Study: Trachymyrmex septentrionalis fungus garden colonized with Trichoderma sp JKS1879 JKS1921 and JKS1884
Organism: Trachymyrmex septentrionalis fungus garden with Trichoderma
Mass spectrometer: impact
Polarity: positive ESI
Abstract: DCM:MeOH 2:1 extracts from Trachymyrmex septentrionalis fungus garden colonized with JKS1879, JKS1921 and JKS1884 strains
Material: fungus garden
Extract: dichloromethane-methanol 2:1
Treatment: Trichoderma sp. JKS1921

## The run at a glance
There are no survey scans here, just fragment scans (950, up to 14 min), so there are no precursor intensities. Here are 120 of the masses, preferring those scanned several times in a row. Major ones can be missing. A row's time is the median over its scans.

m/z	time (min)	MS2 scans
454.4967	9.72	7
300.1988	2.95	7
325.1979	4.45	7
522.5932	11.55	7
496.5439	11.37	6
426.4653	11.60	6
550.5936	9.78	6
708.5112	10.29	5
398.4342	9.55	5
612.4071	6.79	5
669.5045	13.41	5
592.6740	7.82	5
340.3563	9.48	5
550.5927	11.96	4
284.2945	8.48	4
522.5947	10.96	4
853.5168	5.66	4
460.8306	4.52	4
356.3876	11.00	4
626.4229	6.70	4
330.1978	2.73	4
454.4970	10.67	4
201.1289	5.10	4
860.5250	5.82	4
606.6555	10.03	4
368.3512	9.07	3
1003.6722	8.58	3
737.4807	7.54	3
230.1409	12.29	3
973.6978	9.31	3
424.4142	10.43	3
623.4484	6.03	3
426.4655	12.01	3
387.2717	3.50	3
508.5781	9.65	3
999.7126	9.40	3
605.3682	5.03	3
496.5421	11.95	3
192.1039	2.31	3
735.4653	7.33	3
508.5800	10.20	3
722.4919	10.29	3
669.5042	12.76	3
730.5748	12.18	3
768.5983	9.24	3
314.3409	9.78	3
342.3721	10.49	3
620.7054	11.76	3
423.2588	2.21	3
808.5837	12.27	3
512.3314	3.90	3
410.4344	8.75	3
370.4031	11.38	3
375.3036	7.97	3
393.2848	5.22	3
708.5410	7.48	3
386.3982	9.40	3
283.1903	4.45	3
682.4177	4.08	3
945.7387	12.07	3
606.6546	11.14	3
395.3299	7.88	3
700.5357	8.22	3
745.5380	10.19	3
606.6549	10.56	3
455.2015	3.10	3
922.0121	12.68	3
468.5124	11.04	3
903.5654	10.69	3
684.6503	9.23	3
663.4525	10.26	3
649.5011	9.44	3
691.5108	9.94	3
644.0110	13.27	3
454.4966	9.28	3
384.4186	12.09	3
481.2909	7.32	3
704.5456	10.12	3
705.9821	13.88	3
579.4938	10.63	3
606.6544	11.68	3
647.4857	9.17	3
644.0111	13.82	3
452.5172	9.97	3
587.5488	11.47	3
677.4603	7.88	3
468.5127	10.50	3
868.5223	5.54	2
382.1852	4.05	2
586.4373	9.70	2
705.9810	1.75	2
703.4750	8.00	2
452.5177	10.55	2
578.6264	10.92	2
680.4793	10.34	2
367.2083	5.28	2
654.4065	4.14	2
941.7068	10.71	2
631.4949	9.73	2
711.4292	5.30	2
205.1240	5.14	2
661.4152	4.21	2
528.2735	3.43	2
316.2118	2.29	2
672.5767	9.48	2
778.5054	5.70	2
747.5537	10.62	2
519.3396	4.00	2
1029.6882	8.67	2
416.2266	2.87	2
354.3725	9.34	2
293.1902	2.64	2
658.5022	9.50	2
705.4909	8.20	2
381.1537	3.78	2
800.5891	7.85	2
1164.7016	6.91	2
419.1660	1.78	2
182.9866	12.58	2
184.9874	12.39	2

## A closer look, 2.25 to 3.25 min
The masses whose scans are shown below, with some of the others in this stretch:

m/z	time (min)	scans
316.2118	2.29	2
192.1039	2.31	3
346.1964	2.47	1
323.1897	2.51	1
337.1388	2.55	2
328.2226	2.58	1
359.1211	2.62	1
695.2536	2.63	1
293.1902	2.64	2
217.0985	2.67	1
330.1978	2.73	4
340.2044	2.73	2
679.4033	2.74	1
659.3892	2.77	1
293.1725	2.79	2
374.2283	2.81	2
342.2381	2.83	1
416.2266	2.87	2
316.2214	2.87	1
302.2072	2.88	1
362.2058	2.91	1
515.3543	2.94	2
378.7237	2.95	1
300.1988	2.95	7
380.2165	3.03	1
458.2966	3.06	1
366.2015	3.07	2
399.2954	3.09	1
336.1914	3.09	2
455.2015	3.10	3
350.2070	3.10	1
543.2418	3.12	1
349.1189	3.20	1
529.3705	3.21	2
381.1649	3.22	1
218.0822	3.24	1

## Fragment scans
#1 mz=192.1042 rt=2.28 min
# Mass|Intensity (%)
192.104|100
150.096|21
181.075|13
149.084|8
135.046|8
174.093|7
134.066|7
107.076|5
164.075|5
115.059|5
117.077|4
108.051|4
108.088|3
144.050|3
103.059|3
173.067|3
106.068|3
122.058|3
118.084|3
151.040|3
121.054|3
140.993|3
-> Losses from the precursor: C2H4 to 164.075, C2H2O to 150.096. Ion formula C11H14NO2+; adduct and structure open.

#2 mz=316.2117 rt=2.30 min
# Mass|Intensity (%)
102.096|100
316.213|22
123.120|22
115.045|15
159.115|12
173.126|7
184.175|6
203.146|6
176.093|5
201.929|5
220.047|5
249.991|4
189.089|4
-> Best ion formula, uncertain: C16H30NO5+. This scan alone may not settle the call. Much of the strong signal is not assigned to this ion.

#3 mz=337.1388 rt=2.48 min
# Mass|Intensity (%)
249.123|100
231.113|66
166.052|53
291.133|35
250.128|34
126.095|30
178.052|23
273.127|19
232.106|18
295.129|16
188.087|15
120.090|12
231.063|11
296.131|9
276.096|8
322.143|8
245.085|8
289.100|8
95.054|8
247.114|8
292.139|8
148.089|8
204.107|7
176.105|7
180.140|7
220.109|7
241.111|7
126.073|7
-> Losses from the precursor: C2H2O to 295.129, CH2O2 + H2O to 273.127. Fragment formulas: 291.133 C15H19N2O4+, 231.113 C13H15N2O2+, 166.052 C8H8NO3+. Likely formula C16H20N2O6 ([M+H]+, ion C16H21N2O6+). Likely class: Carboxylic acids and derivatives.

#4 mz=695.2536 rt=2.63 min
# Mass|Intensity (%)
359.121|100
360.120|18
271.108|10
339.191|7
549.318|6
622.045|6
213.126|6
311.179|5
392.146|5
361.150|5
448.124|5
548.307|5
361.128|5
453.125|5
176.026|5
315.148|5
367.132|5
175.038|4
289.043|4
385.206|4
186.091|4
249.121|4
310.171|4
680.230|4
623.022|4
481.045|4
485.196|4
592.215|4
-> Comes out with scan 3, and the two masses fit one molecule, C16H20N2O6, as [M+H]+ there and [2M+Na]+ here. From this scan alone: Fragments: 453.125 C17H25O14+, 361.150 C16H25O9+, 359.121 C12H23O12+, 311.179 C24H23+. Best ion formula, uncertain: C33H43O16+.

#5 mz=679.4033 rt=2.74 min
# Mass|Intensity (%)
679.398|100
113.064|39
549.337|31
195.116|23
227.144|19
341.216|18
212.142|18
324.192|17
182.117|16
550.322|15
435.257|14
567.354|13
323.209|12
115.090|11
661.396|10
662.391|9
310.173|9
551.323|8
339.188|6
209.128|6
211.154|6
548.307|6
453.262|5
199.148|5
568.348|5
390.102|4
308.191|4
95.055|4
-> Losses from the precursor: H2O to 661.396.

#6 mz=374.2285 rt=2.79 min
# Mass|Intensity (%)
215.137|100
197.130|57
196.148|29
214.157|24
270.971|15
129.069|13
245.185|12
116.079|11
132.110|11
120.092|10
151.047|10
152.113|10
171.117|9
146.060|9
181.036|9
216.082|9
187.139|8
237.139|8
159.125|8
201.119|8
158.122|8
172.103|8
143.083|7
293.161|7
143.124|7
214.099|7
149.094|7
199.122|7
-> Ion formula C17H32N3O6+; adduct and structure open. This scan alone may not settle the call.

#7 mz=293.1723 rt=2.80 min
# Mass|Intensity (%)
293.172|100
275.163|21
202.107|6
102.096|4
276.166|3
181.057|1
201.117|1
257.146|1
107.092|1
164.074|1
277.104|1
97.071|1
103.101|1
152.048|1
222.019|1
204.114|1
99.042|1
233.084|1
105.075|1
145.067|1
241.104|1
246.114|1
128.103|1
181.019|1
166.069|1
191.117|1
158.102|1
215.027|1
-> Losses from the precursor: H2O to 275.163. Assigned product ions: 275.163 C15H24NaO3+, 145.067 C10H9O+, 99.042 C3H8NaO2+. Best ion formula, uncertain: C15H26NaO4+.

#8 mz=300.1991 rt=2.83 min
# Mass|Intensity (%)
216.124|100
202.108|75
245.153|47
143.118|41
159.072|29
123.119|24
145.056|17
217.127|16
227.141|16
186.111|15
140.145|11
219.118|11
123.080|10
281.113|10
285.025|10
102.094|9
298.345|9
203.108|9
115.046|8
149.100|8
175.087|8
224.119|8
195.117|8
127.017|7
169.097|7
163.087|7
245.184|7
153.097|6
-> By mass alone: 140.145 C9H18N+, 123.119 C9H15+.

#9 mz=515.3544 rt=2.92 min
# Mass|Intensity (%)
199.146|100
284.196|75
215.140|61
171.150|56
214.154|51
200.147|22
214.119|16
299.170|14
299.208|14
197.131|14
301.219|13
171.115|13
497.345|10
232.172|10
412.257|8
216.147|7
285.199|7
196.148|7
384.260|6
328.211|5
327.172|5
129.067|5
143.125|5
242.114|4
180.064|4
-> Losses from the precursor: H2O to 497.345. Peaks explained: 284.196 C9H26N5O5+, 215.140 C10H19N2O3+, 199.146 C10H19N2O2+. Likely formula C24H46N6O6 ([M+H]+, ion C24H47N6O6+).

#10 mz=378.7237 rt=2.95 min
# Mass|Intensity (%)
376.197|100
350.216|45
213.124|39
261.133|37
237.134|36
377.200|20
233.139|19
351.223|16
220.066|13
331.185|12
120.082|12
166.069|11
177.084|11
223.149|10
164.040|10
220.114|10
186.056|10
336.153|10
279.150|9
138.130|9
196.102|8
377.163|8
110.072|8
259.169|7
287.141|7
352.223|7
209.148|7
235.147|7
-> By mass alone: 138.130 C9H16N+, 120.082 C8H10N+.

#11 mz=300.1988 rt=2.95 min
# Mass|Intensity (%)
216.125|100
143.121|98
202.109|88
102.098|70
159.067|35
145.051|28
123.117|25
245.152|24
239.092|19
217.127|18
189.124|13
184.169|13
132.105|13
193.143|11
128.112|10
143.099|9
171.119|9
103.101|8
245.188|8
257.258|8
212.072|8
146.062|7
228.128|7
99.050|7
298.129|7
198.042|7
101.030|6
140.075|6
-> By mass alone: 171.119 C13H15+, 123.117 C9H15+.

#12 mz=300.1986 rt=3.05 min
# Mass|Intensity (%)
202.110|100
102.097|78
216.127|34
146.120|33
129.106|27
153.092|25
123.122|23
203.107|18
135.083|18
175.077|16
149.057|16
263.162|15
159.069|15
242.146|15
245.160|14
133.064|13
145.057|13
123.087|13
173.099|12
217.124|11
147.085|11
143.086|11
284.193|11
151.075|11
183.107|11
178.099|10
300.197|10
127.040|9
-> By mass alone: 143.086 C11H11+.

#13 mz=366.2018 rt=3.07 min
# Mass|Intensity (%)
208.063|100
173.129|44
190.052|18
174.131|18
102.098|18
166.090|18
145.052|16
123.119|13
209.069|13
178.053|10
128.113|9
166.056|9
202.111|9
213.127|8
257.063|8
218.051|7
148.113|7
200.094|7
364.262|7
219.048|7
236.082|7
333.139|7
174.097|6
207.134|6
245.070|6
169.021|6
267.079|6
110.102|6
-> Likely formula C18H27N3O5 ([M+H]+, ion C18H28N3O5+). Likely class: Polypeptides. This scan alone may not settle the call.
Chance of each structure for C18H27N3O5 [M+H]+: Leu-Ser-Phe, CC(C)CC(N)C(=O)NC(CO)C(=O)NC(Cc1ccccc1)C(=O)O (5%); Ser-Leu-Phe, CC(C)CC(NC(=O)C(N)CO)C(=O)NC(Cc1ccccc1)C(=O)O (4%); Val-Thr-Phe, CC(C)C(N)C(=O)NC(C(=O)NC(Cc1ccccc1)C(=O)O)C(C)O (3%); not listed (88%)

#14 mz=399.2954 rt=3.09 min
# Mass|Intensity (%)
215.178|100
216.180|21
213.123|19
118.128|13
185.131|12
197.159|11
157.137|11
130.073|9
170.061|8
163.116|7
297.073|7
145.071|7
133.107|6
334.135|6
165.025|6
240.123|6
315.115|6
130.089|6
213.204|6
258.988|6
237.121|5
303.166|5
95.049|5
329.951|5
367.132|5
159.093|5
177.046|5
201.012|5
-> Peaks explained: 215.178 C11H23N2O2+, 170.061 C11H8NO+, 159.093 C10H11N2+, 95.049 C6H7O+. Best ion formula, uncertain: C20H39N4O4+.

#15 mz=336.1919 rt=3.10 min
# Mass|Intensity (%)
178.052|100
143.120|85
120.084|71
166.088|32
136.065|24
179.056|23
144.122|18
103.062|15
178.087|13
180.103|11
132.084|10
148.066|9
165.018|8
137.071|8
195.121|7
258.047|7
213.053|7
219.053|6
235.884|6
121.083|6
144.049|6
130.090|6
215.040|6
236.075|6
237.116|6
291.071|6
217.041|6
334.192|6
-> Peaks explained: 180.103 C10H14NO2+, 178.087 C10H12NO2+, 178.052 C9H8NO3+, 166.088 C9H12NO2+. Likely formula C17H25N3O4 ([M+H]+, ion C17H26N3O4+). Much of the strong signal is not assigned to this ion.

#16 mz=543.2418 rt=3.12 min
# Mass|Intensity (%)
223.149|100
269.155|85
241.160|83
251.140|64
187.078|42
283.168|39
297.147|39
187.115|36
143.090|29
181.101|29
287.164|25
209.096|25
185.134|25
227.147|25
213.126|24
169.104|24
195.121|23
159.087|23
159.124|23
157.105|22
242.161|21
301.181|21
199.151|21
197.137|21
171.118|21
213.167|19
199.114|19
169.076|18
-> By mass alone: 171.118 C13H15+, 159.124 C6H15N4O+.

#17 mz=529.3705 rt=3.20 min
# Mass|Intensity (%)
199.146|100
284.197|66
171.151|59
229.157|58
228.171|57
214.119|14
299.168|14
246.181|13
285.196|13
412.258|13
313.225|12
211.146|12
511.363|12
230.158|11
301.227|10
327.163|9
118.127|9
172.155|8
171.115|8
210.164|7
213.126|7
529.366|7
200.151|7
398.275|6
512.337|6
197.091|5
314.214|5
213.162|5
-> Losses from the precursor: H2O to 511.363. Fragment formulas: 199.146 C10H19N2O2+, 171.151 C9H19N2O+. Likely formula C25H48N6O6 ([M+H]+, ion C25H49N6O6+).

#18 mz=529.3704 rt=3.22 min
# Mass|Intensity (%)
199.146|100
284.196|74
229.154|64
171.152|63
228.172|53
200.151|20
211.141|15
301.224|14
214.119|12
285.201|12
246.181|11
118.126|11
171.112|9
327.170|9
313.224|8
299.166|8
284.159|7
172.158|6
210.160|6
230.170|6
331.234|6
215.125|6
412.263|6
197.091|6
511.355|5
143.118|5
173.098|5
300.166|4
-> Assigned product ions: 228.172 C11H22N3O2+, 199.146 C10H19N2O2+. Likely formula C25H48N6O6 ([M+H]+, ion C25H49N6O6+).

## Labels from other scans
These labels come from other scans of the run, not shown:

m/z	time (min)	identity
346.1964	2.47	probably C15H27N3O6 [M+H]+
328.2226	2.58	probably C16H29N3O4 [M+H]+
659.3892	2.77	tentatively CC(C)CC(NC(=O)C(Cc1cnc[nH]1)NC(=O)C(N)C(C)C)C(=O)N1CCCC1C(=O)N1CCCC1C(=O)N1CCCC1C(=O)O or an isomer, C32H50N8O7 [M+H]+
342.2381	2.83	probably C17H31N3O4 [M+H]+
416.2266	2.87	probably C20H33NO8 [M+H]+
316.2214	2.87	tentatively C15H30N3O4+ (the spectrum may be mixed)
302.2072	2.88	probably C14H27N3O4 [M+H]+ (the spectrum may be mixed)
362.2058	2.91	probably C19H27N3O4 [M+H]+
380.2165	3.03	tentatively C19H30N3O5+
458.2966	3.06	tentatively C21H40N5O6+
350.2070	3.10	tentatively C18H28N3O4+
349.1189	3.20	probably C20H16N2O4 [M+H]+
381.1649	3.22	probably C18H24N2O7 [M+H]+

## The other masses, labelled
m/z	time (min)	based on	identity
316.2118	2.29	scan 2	tentatively C16H30NO5+ (the spectrum may be mixed)
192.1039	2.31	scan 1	probably C11H14NO2+
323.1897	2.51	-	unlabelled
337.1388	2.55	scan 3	probably C16H20N2O6 [M+H]+
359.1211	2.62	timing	probably [M+Na]+ of the molecule that gives 337.1388 (C16H20N2O6)
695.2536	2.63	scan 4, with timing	tentatively C33H43O16+, though it may just be [2M+Na]+ of the molecule that gives 337.1388 (C16H20N2O6)
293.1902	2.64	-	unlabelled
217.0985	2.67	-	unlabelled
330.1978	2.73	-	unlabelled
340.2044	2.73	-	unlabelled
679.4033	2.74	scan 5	unlabelled
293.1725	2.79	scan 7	tentatively C15H26NaO4+
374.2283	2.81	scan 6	probably C17H32N3O6+
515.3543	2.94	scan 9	probably C24H46N6O6 [M+H]+
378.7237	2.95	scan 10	unlabelled
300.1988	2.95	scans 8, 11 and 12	unlabelled
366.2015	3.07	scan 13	probably C18H27N3O5 [M+H]+
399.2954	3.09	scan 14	tentatively C20H39N4O4+
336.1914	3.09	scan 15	probably C17H25N3O4 [M+H]+ (the spectrum may be mixed)
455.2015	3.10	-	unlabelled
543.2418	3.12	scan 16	unlabelled
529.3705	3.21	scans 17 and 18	probably C25H48N6O6 [M+H]+
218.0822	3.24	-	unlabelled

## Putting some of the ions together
- At 2.55 min, 2 masses probably come from one molecule, C16H20N2O6: 337.1388 [M+H]+ and 359.1211 [M+Na]+.